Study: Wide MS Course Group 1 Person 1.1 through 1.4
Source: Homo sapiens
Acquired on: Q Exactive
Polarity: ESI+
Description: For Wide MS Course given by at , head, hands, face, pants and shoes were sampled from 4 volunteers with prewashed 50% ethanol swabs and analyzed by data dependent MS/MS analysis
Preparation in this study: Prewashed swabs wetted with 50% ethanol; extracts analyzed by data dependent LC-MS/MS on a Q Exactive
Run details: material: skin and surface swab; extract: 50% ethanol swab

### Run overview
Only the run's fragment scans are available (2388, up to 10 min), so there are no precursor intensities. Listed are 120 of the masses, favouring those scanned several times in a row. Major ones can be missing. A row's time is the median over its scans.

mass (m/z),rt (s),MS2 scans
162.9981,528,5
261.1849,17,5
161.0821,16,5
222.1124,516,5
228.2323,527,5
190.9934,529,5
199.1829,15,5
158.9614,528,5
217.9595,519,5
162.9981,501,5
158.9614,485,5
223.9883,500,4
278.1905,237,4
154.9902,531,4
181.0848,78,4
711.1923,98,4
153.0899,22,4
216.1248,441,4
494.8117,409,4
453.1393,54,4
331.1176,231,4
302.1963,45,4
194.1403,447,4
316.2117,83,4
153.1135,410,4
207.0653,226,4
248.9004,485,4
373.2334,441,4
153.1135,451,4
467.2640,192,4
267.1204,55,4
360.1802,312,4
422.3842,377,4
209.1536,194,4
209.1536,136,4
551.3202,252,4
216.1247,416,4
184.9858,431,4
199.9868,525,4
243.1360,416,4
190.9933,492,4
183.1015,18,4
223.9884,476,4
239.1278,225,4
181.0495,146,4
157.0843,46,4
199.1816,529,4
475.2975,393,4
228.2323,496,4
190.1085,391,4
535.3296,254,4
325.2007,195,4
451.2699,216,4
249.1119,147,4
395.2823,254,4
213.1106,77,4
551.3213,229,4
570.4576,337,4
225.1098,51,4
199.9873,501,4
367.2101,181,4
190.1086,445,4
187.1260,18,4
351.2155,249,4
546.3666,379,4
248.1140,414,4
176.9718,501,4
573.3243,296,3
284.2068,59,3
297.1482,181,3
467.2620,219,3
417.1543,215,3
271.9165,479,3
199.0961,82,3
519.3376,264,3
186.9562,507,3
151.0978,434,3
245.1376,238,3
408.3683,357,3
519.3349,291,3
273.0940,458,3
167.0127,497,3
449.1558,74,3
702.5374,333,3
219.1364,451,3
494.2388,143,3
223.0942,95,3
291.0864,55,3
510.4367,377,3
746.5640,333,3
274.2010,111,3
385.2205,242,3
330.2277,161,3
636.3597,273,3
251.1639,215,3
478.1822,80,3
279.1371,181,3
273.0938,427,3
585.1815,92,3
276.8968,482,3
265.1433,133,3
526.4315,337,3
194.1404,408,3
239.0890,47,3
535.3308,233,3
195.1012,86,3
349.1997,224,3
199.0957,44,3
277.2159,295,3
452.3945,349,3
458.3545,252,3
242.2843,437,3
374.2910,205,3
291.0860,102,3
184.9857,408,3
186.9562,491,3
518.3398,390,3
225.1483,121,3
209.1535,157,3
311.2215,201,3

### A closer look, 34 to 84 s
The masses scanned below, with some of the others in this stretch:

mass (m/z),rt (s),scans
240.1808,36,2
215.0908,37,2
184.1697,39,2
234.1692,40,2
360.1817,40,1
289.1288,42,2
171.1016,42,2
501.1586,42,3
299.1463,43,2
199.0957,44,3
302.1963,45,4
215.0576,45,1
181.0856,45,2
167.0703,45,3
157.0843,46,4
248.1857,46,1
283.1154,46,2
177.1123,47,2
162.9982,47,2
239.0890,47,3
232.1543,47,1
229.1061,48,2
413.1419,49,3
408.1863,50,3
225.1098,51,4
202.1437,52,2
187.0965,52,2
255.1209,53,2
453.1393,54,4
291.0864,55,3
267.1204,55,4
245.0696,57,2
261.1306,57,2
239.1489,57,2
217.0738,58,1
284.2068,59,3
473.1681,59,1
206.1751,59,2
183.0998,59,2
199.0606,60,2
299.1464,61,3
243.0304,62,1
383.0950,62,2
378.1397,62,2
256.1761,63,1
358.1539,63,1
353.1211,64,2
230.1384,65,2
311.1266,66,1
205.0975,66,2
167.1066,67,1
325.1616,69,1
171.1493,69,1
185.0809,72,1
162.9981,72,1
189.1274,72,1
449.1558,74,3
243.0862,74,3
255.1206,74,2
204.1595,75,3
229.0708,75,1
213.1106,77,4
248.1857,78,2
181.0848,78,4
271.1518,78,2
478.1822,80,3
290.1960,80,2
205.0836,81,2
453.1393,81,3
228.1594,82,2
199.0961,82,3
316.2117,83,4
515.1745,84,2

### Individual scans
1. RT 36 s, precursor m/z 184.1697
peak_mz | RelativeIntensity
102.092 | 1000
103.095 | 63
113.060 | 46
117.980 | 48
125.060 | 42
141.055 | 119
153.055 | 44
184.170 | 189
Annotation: Ion C11H22NO+, likely [M+H]+ of C11H21NO; structure open.
Fragment ions: 184.170 C11H22NO+ (precursor); 102.092 C5H12NO+ (loss of C6H10)

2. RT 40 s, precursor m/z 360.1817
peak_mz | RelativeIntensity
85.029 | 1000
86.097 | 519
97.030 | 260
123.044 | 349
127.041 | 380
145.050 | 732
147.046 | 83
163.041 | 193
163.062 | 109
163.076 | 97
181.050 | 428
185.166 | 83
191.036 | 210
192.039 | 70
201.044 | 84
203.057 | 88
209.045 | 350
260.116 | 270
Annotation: Fragments with one fitting formula: 123.044 C7H7O2+, 86.097 C5H12N+, 85.029 C4H5O2+.

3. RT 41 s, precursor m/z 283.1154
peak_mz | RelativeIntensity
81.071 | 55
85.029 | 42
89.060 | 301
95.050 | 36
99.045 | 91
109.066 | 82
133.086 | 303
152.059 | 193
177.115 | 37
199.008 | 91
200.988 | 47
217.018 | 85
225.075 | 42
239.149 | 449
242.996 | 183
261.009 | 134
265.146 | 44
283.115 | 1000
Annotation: Best ion formula, uncertain: C12H20NaO6+. This spectrum alone may not be enough to confirm it.

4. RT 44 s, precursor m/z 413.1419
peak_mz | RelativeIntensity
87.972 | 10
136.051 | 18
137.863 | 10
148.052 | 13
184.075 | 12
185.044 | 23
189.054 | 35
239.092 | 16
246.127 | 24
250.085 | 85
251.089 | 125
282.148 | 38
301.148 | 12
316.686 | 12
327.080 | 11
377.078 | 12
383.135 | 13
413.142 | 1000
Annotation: Ion C17H26NaO10+, likely [M+Na]+ of C17H26O10; structure open. A better scan would help confirm this.
Ranked candidates for C17H26O10 [M+Na]+: COc1cc(CC(O)CO)cc(OC)c1OC1OC(CO)C(O)C(O)C1O, p=0.43; something else, p=0.57
Fragment ions: 413.142 C17H26NaO10+ (precursor); 251.089 C11H16NaO5+; 239.092 C12H15O5+; 185.044 C8H9O5+; 148.052 C9H8O2+•; 136.051 C8H8O2+•

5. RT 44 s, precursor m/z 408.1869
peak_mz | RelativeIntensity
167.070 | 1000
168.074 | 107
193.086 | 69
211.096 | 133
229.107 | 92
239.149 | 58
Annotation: Elutes with scan 4, and together they fit one molecule, C17H26O10, as [M+Na]+ there and [M+NH4]+ here. [M+NH4]+ of C17H26O10; a weak lead is COc1cc(CC(O)CO)cc(OC)c1OC1OC(CO)C(O)C(O)C1O or something close to it.
Fragment ions: 239.149 C10H23O6+; 229.107 C11H17O5+; 211.096 C11H15O4+; 193.086 C11H13O3+; 167.070 C9H11O3+

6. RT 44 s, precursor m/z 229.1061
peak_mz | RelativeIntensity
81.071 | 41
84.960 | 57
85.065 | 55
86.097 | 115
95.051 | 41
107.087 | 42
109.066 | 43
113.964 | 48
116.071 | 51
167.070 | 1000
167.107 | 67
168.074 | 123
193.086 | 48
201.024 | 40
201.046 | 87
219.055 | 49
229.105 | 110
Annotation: Fragments with one fitting formula: 86.097 C5H12N+, 85.065 C5H9O+.

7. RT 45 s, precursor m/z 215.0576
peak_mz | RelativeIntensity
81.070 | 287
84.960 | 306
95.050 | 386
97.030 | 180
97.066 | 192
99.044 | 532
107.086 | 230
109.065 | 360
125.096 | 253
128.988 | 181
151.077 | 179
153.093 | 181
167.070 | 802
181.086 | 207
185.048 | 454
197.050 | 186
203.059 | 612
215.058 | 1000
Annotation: Precursor loses CH2O to 185.048. Fragments with one fitting formula: 109.065 C7H9O+, 107.086 C8H11+, 99.044 C5H7O2+, 95.050 C6H7O+, 81.070 C6H9+.

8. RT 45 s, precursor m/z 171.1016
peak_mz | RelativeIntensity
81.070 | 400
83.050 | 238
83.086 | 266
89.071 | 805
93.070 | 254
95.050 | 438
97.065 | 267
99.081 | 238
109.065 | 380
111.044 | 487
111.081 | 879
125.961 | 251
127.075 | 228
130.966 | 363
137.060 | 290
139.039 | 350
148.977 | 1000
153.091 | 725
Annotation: Ion C9H15O3+, likely [M+H]+ of C9H14O3; structure open.
Fragment ions: 153.091 C9H13O2+ (loss of H2O); 137.060 C8H9O2+; 127.075 C7H11O2+ (loss of C2H4O); 111.081 C7H11O+ (loss of C2H4O2); 111.044 C6H7O2+ (loss of C3H8O); 109.065 C7H9O+ (loss of C2H6O2); 99.081 C6H11O+ (loss of C3H4O2); 97.065 C6H9O+ (loss of C3H6O2); 95.050 C6H7O+ (loss of C3H8O2); 93.070 C7H9+ (loss of C2H6O3); 83.086 C6H11+ (loss of C3H4O3); 83.050 C5H7O+ (loss of C4H8O2); 81.070 C6H9+ (loss of C3H6O3)

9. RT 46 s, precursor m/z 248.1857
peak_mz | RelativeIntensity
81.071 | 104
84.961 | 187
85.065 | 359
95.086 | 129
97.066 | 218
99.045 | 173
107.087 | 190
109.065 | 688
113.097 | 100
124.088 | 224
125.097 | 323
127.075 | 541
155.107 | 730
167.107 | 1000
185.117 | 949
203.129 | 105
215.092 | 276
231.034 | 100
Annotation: Ion C12H26NO4+, likely [M+NH4]+ of C12H22O4; structure open.
Fragment ions: 185.117 C10H17O3+; 167.107 C10H15O2+; 155.107 C9H15O2+; 127.075 C7H11O2+; 113.097 C7H13O+; 109.065 C7H9O+; 99.045 C5H7O2+; 95.086 C7H11+; 85.065 C5H9O+

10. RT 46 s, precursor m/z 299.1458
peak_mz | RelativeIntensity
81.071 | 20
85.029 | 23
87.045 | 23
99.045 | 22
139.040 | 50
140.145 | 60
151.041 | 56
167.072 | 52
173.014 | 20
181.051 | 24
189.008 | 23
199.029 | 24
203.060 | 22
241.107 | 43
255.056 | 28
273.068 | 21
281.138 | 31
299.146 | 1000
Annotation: Best ion formula, uncertain: C13H24NaO6+. Possibly formed in the source.

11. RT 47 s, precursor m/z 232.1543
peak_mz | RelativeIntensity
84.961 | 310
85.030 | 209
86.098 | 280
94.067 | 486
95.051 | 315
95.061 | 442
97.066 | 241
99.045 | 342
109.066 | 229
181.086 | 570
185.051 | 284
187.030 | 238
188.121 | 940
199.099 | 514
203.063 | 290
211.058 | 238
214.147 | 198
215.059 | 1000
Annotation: Composition C11H22NO4+; not identified further. A better scan would help confirm this. Some main peaks are unassigned, so the spectrum may be mixed.

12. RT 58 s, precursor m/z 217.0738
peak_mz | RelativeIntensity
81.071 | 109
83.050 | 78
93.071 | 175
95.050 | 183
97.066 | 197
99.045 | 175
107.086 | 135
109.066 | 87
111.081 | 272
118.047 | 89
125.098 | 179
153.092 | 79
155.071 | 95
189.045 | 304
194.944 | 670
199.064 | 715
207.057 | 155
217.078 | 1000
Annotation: Precursor loses H2O to 199.064. Fragments with one fitting formula: 153.092 C9H13O2+, 111.081 C7H11O+, 81.071 C6H9+.

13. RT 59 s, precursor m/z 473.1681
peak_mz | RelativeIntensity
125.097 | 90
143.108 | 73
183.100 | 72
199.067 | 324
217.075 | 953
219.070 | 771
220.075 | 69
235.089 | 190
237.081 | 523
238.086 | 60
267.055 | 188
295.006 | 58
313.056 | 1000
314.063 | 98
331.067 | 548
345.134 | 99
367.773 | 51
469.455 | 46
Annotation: Unknown.

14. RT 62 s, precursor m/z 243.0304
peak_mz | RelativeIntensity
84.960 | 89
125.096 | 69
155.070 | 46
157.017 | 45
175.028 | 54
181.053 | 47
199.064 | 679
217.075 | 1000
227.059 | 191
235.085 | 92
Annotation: Reads as iron adduct ion (FeC7H13N3O3+).

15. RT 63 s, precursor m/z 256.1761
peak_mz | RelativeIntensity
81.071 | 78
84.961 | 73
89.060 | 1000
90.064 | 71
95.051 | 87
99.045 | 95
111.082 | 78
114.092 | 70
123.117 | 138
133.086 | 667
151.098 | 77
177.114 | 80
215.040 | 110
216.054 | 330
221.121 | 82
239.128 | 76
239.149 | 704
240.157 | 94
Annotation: [M+NH4]+ of C10H22O6; best candidate, uncertain: pentaethylene glycol, OCCOCCOCCOCCOCCO.
Ranked candidates for C10H22O6 [M+NH4]+: pentaethylene glycol, OCCOCCOCCOCCOCCO, p=0.51; something else, p=0.49
Fragment ions: 239.149 C10H23O6+ (loss of NH3); 133.086 C6H13O3+; 123.117 C9H15+; 89.060 C4H9O2+

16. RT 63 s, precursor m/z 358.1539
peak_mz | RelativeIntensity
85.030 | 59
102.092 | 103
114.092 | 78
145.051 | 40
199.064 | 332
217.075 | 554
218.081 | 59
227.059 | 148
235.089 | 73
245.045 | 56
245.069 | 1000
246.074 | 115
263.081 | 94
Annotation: Fragments with one fitting formula: 114.092 C6H12NO+, 102.092 C5H12NO+.

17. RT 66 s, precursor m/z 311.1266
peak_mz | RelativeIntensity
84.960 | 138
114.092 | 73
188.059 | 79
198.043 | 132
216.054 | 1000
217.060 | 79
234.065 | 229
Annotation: Fragments with one fitting formula: 114.092 C6H12NO+. Ranked ion formulas (unconfirmed): C14H20ClN4O2+ 0.14.

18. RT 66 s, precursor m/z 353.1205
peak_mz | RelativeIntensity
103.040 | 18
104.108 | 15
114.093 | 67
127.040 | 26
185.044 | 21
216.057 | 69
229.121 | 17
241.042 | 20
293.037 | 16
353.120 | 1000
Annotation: Composition C15H22NaO8+; not identified further. This ion alone may not settle the call.

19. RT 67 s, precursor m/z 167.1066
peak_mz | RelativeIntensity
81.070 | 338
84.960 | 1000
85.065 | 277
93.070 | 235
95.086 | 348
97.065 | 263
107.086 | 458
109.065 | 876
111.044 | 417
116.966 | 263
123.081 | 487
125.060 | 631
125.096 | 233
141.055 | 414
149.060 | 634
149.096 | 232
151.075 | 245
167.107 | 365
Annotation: Ion C10H15O2+, likely [M+H]+ of C10H14O2; structure open.
Fragment ions: 167.107 C10H15O2+ (precursor); 151.075 C9H11O2+ (loss of CH4); 149.096 C10H13O+ (loss of H2O); 125.060 C7H9O2+ (loss of C3H6); 111.044 C6H7O2+ (loss of C4H8); 109.065 C7H9O+ (loss of C3H6O); 107.086 C8H11+ (loss of C2H4O2); 97.065 C6H9O+ (loss of C4H6O); 95.086 C7H11+ (loss of C3H4O2); 93.070 C7H9+ (loss of C3H6O2); 85.065 C5H9O+ (loss of C5H6O); 81.070 C6H9+ (loss of C4H6O2)

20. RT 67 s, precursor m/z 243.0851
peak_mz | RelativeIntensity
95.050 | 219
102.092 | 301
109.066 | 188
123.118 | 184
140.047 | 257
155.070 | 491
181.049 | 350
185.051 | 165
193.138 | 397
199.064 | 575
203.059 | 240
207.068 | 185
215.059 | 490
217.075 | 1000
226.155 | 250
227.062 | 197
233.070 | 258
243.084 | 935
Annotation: Fragments with one fitting formula: 95.050 C6H7O+.

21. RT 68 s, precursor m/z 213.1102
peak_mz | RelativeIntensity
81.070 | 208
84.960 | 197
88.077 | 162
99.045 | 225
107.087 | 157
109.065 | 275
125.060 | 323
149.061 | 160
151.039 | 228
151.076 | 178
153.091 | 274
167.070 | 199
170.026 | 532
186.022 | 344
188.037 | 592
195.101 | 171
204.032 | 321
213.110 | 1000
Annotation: Best ion formula, uncertain: C9H18NaO4+. Some main peaks are unassigned, so the spectrum may be mixed.

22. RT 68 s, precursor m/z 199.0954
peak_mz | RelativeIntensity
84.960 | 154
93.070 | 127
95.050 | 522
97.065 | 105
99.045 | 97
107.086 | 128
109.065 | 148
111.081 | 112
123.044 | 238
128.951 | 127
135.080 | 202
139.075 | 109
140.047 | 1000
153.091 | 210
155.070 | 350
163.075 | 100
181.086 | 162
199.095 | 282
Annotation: Ion C10H15O4+, likely [M+H]+ of C10H14O4; structure open. A better scan would help confirm this.
Fragment ions: 199.095 C10H15O4+ (precursor); 181.086 C10H13O3+ (loss of H2O); 163.075 C10H11O2+ (loss of 2 H2O); 155.070 C8H11O3+ (loss of C2H4O); 153.091 C9H13O2+ (loss of CH2O2); 140.047 C7H8O3+•; 139.075 C8H11O2+ (loss of C2H4O2); 123.044 C7H7O2+ (loss of C3H8O2); 111.081 C7H11O+ (loss of C3H4O3); 109.065 C7H9O+ (loss of C3H6O3); 107.086 C8H11+ (loss of C2H4O4); 99.045 C5H7O2+; 97.065 C6H9O+; 95.050 C6H7O+; 93.070 C7H9+

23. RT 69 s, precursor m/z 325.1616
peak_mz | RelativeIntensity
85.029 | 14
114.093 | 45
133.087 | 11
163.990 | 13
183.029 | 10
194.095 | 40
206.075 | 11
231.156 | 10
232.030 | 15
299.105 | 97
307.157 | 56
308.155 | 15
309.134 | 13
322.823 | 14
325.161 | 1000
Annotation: Best ion formula, uncertain: C15H26NaO6+. This spectrum alone may not be enough to confirm it.

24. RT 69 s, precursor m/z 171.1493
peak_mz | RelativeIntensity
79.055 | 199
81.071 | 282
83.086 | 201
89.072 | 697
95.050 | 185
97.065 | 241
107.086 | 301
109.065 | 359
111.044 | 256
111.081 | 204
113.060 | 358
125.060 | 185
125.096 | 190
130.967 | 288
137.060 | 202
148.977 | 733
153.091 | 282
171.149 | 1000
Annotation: Best ion formula, uncertain: C9H19N2O+. This ion alone may not settle the call. Some main peaks are unassigned, so the spectrum may be mixed.

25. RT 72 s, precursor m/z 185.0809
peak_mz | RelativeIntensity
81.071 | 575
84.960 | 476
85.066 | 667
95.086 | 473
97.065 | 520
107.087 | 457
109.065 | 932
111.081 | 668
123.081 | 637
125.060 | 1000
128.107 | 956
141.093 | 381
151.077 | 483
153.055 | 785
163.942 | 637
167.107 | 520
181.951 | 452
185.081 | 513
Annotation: Composition C9H13O4+; not identified further.

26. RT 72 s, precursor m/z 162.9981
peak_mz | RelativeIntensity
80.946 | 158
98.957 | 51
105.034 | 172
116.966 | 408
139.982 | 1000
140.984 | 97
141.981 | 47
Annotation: Reads as inorganic or metal-containing ion.

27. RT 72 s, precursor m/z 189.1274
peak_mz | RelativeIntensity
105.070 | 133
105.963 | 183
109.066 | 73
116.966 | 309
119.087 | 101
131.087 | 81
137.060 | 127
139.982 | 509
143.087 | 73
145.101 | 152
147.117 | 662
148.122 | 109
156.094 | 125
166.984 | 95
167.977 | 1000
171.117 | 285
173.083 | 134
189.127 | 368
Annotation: Composition C13H17O+; not identified further. Some main peaks are unassigned, so the spectrum may be mixed.

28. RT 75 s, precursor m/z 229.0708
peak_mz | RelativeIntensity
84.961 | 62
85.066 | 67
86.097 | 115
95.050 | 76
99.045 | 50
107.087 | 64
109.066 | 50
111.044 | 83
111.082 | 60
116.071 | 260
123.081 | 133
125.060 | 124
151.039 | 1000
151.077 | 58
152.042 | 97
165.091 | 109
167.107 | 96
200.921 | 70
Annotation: Fragments with one fitting formula: 125.060 C7H9O2+, 111.044 C6H7O2+.

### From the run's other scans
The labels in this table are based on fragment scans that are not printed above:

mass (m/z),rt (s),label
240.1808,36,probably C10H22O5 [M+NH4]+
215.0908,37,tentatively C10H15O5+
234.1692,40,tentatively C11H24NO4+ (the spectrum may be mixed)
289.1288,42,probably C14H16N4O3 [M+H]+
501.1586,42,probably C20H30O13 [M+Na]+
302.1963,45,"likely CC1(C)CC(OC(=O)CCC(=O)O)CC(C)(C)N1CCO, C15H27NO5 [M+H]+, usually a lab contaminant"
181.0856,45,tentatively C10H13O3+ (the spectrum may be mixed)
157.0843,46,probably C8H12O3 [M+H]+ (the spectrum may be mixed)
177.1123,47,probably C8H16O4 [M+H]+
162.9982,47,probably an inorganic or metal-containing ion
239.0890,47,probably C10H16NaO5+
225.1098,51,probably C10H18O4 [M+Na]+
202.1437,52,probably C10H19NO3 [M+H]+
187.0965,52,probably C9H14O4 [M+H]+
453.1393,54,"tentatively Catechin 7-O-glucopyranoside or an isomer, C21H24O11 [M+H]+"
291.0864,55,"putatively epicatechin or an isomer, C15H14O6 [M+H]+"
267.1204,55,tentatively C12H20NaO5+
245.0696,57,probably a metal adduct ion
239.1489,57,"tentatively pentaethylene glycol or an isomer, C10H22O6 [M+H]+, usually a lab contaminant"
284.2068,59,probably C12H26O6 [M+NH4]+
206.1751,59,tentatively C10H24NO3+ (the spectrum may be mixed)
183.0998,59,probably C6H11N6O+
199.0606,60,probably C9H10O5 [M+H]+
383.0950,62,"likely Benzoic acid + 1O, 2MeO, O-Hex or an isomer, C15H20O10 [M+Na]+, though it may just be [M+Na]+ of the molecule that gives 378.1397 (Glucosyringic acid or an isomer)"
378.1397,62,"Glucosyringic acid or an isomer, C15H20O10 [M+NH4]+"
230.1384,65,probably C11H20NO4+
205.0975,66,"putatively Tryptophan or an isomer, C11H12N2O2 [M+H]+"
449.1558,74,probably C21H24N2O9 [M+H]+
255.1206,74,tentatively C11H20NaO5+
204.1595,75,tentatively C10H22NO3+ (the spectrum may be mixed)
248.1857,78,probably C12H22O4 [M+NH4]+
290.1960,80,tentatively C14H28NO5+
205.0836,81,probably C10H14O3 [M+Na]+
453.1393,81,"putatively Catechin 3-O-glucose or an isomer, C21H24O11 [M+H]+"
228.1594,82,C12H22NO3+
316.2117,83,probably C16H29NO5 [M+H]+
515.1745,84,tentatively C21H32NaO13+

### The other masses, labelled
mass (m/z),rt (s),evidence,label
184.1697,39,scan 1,probably C11H21NO [M+H]+
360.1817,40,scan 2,not assigned
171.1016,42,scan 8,probably C9H14O3 [M+H]+
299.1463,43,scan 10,tentatively C13H24NaO6+
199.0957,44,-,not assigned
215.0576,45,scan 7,not assigned
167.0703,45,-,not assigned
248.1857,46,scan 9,probably C12H22O4 [M+NH4]+
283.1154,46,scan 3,tentatively C12H20NaO6+
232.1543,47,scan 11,probably C11H22NO4+ (the spectrum may be mixed)
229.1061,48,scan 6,not assigned
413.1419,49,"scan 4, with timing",probably [M+Na]+ of the molecule that gives 408.1863 (tentatively COc1cc(CC(O)CO)cc(OC)c1OC1OC(CO)C(O)C(O)C1O or an isomer)
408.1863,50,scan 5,"tentatively COc1cc(CC(O)CO)cc(OC)c1OC1OC(CO)C(O)C(O)C1O or an isomer, C17H26O10 [M+NH4]+"
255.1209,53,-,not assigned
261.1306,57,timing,"probably [M+Na]+ of the molecule that gives 239.1489 (tentatively pentaethylene glycol or an isomer), usually a lab contaminant"
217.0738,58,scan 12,not assigned
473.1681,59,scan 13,not assigned
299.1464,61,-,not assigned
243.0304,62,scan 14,probably an iron adduct ion
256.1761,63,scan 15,"tentatively pentaethylene glycol, C10H22O6 [M+NH4]+, usually a lab contaminant"
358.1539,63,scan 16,not assigned
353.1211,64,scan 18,probably C15H22NaO8+
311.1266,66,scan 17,not assigned
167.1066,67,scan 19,probably C10H14O2 [M+H]+
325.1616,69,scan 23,tentatively C15H26NaO6+
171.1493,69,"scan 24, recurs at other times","tentatively C9H19N2O+ (the spectrum may be mixed) (perhaps background, or a peak's tail)"
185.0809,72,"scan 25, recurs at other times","probably C9H13O4+ (perhaps background, or a peak's tail)"
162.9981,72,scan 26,probably an inorganic or metal-containing ion
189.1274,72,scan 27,probably C13H17O+ (the spectrum may be mixed)
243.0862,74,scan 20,not assigned
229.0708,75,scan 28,not assigned
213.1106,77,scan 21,tentatively C9H18NaO4+ (the spectrum may be mixed)
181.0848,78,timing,probably [M+H-H2O]+ of the molecule that gives 199.0961 (C10H14O4)
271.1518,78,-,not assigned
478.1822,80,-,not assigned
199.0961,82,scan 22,probably C10H14O4 [M+H]+

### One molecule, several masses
- At 50 s, 2 masses probably come from one molecule, tentatively COc1cc(CC(O)CO)cc(OC)c1OC1OC(CO)C(O)C(O)C1O or an isomer (C17H26O10): 408.1863 [M+NH4]+ and 413.1419 [M+Na]+.
- At 57 s, 2 masses probably come from one molecule, tentatively pentaethylene glycol or an isomer (C10H22O6), usually a lab contaminant: 239.1489 [M+H]+ and 261.1306 [M+Na]+.
- At 82 s, 2 masses probably come from one molecule, C10H14O4: 199.0961 [M+H]+ and 181.0848 [M+H-H2O]+.